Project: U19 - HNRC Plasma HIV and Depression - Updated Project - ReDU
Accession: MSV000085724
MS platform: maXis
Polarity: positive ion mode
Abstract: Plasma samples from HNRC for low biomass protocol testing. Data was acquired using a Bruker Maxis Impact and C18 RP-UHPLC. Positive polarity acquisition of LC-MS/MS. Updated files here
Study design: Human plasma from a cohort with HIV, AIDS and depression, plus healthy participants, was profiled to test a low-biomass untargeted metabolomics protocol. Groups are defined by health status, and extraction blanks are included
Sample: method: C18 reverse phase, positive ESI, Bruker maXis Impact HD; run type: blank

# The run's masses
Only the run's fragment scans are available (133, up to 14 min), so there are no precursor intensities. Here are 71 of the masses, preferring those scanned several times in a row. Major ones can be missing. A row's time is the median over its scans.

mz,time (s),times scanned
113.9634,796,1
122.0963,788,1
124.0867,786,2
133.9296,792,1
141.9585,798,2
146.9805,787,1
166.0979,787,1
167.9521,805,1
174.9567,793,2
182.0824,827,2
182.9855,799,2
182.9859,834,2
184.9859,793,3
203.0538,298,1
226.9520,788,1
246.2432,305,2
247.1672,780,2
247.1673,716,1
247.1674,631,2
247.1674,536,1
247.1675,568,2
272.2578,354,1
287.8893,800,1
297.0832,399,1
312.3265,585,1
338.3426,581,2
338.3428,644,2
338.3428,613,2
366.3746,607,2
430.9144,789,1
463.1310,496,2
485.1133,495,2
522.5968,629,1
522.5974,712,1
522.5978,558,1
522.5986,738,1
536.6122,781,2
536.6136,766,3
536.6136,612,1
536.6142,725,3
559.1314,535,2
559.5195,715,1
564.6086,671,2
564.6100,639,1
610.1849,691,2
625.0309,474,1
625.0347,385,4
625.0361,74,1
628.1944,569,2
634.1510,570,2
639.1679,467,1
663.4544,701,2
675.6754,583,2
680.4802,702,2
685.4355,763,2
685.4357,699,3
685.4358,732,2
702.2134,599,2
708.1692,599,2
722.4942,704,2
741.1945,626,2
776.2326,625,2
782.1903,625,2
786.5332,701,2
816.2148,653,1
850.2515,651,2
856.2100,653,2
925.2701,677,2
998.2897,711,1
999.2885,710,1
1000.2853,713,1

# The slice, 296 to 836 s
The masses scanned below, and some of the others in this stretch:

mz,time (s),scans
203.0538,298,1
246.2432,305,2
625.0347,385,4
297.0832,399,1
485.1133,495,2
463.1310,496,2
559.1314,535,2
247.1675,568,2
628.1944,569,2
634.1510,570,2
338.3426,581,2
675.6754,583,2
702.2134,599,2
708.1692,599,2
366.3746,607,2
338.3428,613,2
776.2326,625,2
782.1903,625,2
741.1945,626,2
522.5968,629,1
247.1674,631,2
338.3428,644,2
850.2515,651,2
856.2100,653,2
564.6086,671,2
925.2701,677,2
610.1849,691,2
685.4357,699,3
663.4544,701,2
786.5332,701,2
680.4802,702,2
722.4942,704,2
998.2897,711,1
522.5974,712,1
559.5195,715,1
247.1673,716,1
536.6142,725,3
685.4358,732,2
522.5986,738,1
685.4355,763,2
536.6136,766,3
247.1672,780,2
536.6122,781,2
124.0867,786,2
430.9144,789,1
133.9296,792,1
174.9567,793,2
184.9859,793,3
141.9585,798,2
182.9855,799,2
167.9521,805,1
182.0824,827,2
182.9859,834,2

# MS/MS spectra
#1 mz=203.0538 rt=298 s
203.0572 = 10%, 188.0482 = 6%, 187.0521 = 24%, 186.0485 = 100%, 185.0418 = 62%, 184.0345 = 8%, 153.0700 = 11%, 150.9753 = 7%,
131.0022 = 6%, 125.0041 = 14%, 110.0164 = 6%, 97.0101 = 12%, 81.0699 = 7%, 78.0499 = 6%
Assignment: [M+H]+ of C12H10OS, probably Diphenylsulfoxide, [O-][S+](c1ccccc1)c1ccccc1. Class: Benzene and substituted derivatives.
Possible structures for C12H10OS [M+H]+ (probability):
- Diphenylsulfoxide, [O-][S+](c1ccccc1)c1ccccc1 0.81
- not listed 0.19
Peaks:
- 97.0101 C5H5S+
- 153.0700 C12H9+
- 185.0418 C12H9S+
- 186.0485 C12H10S+•

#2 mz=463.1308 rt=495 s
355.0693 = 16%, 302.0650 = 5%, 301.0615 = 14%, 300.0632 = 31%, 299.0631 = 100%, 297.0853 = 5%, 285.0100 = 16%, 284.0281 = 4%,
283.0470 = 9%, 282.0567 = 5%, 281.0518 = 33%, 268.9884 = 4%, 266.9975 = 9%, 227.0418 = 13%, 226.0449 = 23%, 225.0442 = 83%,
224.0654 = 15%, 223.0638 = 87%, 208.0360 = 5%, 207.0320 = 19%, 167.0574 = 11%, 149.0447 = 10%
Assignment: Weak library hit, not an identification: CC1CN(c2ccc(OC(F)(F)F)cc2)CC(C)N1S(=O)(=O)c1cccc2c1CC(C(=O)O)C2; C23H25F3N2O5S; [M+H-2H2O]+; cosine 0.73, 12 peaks. No formula scored well.

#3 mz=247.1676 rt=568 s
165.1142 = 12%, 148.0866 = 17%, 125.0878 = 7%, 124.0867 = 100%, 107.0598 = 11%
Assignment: Ion formula probably C12H19N6+.
Peaks:
- 107.0598 C6H7N2+
- 124.0867 C6H10N3+
- 148.0866 C8H10N3+
- 165.1142 C8H13N4+

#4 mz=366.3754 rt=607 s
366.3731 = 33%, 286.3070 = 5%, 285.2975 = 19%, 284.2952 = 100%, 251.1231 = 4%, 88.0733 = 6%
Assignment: Composition C24H48NO+; not identified further. This scan alone may not settle the call.
Possible structures for C24H47NO [M+H]+ (probability):
- N-cyclohexyloctadecanamide, CCCCCCCCCCCCCCCCCC(=O)NC1CCCCC1 0.18
- N-cyclohexyl-7-ethyl-2-pentylundecanamide, CCCCCC(CCCCC(CC)CCCC)C(=O)NC1CCCCC1 0.04
- N-(3-ethylcyclobutyl)octadecanamide, CCCCCCCCCCCCCCCCCC(=O)NC1CC(CC)C1 0.03
- not listed 0.75
Peaks:
- 284.2952 C18H38NO+
- 366.3731 C24H48NO+ (precursor)

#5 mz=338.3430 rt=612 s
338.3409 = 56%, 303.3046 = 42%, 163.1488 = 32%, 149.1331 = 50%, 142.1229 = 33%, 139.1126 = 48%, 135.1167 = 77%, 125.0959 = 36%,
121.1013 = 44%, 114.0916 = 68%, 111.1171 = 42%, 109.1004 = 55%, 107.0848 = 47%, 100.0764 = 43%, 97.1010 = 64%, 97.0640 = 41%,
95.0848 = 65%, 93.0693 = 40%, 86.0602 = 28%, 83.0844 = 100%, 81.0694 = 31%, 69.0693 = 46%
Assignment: C22H44NO+; most likely C22H43NO as [M+H]+. No structure assigned. Class: Fatty Acyls.
Peaks:
- 69.0693 C5H9+
- 81.0694 C6H9+
- 83.0844 C6H11+
- 86.0602 C4H8NO+
- 93.0693 C7H9+
- 95.0848 C7H11+
- 97.0640 C6H9O+
- 97.1010 C7H13+
- 100.0764 C5H10NO+
- 107.0848 C8H11+
- 109.1004 C8H13+
- 111.1171 C8H15+
- 114.0916 C6H12NO+
- 121.1013 C9H13+
- 125.0959 C8H13O+
- 135.1167 C10H15+
- 139.1126 C9H15O+
- 142.1229 C8H16NO+
- 149.1331 C11H17+
- 163.1488 C12H19+
- 303.3046 C22H39+
- 338.3409 C22H44NO+ (precursor)

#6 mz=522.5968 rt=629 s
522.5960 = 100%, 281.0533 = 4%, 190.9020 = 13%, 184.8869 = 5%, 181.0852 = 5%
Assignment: Composition C36H76N+; not identified further.

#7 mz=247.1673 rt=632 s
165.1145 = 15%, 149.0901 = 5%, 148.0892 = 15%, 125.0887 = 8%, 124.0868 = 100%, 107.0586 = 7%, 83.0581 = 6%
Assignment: Ion formula probably C12H19N6+. This spectrum alone may not be enough to confirm it.
Peaks:
- 124.0868 C6H10N3+
- 165.1145 C8H13N4+

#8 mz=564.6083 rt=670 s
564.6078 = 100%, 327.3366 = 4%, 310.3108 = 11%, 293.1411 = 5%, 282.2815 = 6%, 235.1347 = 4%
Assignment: Ion formula probably C38H78NO+.

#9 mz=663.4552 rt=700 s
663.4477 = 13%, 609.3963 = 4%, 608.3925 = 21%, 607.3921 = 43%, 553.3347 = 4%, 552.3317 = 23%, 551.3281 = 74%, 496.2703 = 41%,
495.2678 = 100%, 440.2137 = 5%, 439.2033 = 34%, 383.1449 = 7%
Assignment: C42H63O4P, seen as [M+H]+. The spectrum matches Tris(2,4-di-tert-butylphenyl)phosphate, CC(C)(C)c1ccc(OP(=O)(Oc2ccc(C(C)(C)C)cc2C(C)(C)C)Oc2ccc(C(C)(C)C)cc2C(C)(C)C)c(C(C)(C)C)c1 (MSI level 2). Class: Organic acids and derivatives / Organic phosphoric acids and derivatives.
Peaks:
- 439.2033 C26H32O4P+
- 495.2678 C30H40O4P+
- 551.3281 C34H48O4P+
- 607.3921 C38H56O4P+
- 663.4477 C42H64O4P+ (precursor)

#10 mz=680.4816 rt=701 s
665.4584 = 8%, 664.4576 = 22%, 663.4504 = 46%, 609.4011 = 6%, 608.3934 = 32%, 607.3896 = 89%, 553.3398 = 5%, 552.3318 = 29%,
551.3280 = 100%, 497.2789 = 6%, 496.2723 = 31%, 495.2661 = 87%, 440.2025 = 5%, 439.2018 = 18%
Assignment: Comes out with scan 9, and the two masses fit one molecule, C42H63O4P, as [M+H]+ there and [M+NH4]+ here. [M+NH4]+ of C42H63O4P; best candidate, uncertain: Tris(2,4-di-tert-butylphenyl)phosphate, CC(C)(C)c1ccc(OP(=O)(Oc2ccc(C(C)(C)C)cc2C(C)(C)C)Oc2ccc(C(C)(C)C)cc2C(C)(C)C)c(C(C)(C)C)c1. Class: Organic phosphoric acids and derivatives.
Possible structures for C42H63O4P [M+NH4]+ (probability):
- Tris(2,4-di-tert-butylphenyl)phosphate, CC(C)(C)c1ccc(OP(=O)(Oc2ccc(C(C)(C)C)cc2C(C)(C)C)Oc2ccc(C(C)(C)C)cc2C(C)(C)C)c(C(C)(C)C)c1 0.68
- tris(3,5-ditert-butylphenyl) phosphate, CC(C)(C)c1cc(OP(=O)(Oc2cc(C(C)(C)C)cc(C(C)(C)C)c2)Oc2cc(C(C)(C)C)cc(C(C)(C)C)c2)cc(C(C)(C)C)c1 0.04
- not listed 0.28
Peaks:
- 439.2018 C26H32O4P+
- 495.2661 C30H40O4P+
- 497.2789 C30H42O4P+
- 551.3280 C34H48O4P+
- 607.3896 C38H56O4P+
- 663.4504 C42H64O4P+
- 664.4576 C42H65O4P+•

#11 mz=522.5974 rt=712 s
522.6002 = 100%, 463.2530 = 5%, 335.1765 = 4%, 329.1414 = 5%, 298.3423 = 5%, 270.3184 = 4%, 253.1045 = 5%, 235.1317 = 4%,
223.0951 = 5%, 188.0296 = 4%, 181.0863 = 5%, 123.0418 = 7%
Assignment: Ion formula probably C36H76N+.

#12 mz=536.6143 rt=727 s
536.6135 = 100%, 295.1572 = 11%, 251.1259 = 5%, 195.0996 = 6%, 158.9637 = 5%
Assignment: Ion formula probably C37H78N+.

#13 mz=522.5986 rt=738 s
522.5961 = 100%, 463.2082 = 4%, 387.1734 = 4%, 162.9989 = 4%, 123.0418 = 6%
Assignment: Composition C36H76N+; not identified further.

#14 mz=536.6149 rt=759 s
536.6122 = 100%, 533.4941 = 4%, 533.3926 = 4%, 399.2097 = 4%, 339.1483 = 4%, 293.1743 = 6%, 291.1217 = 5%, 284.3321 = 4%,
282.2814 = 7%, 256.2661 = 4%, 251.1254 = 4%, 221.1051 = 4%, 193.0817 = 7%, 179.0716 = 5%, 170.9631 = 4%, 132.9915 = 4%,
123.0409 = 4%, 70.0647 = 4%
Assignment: Ion formula probably C37H78N+. This scan alone may not settle the call.

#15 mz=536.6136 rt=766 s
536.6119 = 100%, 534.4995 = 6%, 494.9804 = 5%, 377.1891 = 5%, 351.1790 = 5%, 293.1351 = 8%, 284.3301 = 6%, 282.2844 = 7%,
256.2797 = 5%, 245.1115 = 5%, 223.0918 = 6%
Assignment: Ion formula probably C37H78N+.

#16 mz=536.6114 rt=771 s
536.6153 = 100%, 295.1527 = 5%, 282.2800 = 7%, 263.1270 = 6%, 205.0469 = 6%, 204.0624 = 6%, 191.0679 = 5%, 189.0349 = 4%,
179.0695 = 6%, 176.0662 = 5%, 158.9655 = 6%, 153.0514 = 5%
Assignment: Ion formula probably C37H78N+. This scan alone may not settle the call.

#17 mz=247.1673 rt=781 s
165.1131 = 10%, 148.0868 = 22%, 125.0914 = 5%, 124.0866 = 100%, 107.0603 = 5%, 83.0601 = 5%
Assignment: Ion formula probably C12H19N6+.
Peaks:
- 83.0601 C4H7N2+
- 107.0603 C6H7N2+
- 124.0866 C6H10N3+
- 148.0868 C8H10N3+
- 165.1131 C8H13N4+

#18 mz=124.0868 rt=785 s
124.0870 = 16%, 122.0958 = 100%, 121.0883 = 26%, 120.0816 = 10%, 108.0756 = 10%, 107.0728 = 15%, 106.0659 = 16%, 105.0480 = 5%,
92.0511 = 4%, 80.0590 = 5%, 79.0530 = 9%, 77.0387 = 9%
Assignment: Composition C6H10N3+; not identified further. Possibly formed in the source. Much of the strong signal is not assigned to this ion.

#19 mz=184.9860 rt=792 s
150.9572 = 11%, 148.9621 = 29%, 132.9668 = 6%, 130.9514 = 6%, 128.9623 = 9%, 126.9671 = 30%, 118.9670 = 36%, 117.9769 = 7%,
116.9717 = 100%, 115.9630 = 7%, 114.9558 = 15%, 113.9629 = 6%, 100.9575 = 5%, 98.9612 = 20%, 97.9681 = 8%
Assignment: Likely inorganic or metal-containing ion.

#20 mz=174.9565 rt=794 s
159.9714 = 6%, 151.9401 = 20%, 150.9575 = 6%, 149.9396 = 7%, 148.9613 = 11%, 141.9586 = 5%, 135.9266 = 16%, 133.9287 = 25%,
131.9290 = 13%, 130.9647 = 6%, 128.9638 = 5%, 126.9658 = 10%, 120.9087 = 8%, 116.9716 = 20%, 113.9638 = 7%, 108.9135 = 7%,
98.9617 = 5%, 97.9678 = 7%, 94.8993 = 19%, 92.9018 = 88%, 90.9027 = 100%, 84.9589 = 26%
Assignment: Likely inorganic or metal-containing ion.

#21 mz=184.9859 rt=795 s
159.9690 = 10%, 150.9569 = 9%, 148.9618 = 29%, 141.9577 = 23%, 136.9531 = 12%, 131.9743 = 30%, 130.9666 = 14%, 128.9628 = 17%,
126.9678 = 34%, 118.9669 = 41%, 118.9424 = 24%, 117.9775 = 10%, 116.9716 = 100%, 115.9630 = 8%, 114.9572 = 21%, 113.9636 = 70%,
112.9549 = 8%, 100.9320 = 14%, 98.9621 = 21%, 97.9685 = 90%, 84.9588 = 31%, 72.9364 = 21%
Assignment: Likely inorganic or metal-containing ion.

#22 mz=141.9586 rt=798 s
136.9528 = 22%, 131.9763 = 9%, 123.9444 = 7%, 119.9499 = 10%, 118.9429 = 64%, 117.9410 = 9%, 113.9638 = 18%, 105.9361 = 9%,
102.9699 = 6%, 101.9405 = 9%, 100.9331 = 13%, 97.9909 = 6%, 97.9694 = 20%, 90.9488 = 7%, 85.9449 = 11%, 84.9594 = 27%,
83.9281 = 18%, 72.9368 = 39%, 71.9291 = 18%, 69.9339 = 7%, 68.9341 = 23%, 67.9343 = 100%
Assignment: Likely inorganic or metal-containing ion.

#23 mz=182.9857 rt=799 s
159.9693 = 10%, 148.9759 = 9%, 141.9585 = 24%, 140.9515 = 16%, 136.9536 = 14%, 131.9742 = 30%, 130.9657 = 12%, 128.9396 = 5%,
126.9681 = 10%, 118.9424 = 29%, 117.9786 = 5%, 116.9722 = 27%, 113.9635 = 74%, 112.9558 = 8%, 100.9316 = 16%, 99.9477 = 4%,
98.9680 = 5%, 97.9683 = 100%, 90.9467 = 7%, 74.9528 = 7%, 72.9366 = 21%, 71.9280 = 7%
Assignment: Likely inorganic or metal-containing ion.

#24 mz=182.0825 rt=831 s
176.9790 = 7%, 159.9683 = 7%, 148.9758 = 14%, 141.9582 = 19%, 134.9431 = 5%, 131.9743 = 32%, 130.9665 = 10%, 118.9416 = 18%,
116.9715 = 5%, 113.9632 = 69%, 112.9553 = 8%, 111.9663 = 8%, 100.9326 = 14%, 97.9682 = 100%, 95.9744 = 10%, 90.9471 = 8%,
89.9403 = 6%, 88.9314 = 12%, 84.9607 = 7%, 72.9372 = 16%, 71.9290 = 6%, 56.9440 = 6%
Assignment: Likely inorganic or metal-containing ion.

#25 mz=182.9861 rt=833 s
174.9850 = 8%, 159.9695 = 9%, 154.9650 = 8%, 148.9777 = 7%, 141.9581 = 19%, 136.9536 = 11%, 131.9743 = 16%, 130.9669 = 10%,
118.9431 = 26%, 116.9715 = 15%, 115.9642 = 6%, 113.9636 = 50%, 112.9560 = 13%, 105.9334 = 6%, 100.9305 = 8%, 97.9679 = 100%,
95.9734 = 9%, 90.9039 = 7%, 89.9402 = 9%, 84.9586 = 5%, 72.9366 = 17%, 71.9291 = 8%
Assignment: Likely inorganic or metal-containing ion.

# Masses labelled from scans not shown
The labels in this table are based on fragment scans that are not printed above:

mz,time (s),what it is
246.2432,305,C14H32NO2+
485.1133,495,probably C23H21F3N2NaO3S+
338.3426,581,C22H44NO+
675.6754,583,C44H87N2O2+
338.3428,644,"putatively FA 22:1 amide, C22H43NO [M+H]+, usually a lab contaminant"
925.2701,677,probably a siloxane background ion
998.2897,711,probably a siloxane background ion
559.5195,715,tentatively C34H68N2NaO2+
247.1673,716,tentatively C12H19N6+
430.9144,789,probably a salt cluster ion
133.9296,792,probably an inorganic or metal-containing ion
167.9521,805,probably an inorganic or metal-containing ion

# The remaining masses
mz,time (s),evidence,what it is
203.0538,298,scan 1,"likely Diphenylsulfoxide, C12H10OS [M+H]+, usually a lab contaminant"
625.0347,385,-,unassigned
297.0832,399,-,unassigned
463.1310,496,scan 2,unassigned
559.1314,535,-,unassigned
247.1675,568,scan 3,tentatively C12H19N6+
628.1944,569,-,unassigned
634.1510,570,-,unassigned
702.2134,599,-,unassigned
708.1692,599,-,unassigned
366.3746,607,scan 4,probably C24H48NO+
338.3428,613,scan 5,probably C22H43NO [M+H]+
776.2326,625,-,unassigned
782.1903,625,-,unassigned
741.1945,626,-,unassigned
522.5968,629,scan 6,probably C36H76N+
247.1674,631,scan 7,tentatively C12H19N6+
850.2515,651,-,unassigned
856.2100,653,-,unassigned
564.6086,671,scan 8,tentatively C38H78NO+
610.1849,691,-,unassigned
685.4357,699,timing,"probably [M+Na]+ of the molecule that gives 663.4544 (putatively Tris(2,4-di-tert-butylphenyl)phosphate), usually a lab contaminant"
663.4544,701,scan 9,"putatively Tris(2,4-di-tert-butylphenyl)phosphate, C42H63O4P [M+H]+, usually a lab contaminant"
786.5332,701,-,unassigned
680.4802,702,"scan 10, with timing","probably [M+NH4]+ of the molecule that gives 663.4544 (putatively Tris(2,4-di-tert-butylphenyl)phosphate), usually a lab contaminant"
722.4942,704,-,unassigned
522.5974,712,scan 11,tentatively C36H76N+
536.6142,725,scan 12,tentatively C37H78N+
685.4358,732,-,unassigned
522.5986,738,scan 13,probably C36H76N+
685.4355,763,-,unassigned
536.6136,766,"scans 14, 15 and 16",tentatively C37H78N+
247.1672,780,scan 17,tentatively C12H19N6+
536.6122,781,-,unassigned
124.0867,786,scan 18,probably C6H10N3+ (the spectrum may be mixed)
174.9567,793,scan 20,probably an inorganic or metal-containing ion
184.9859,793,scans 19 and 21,probably an inorganic or metal-containing ion
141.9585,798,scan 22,probably an inorganic or metal-containing ion
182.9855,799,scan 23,probably an inorganic or metal-containing ion
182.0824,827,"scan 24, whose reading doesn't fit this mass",unassigned
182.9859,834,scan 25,probably an inorganic or metal-containing ion

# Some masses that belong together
- At 701 s, 3 masses probably come from one molecule, putatively Tris(2,4-di-tert-butylphenyl)phosphate (C42H63O4P), usually a lab contaminant: 663.4544 [M+H]+, 685.4357 [M+Na]+ and 680.4802 [M+NH4]+.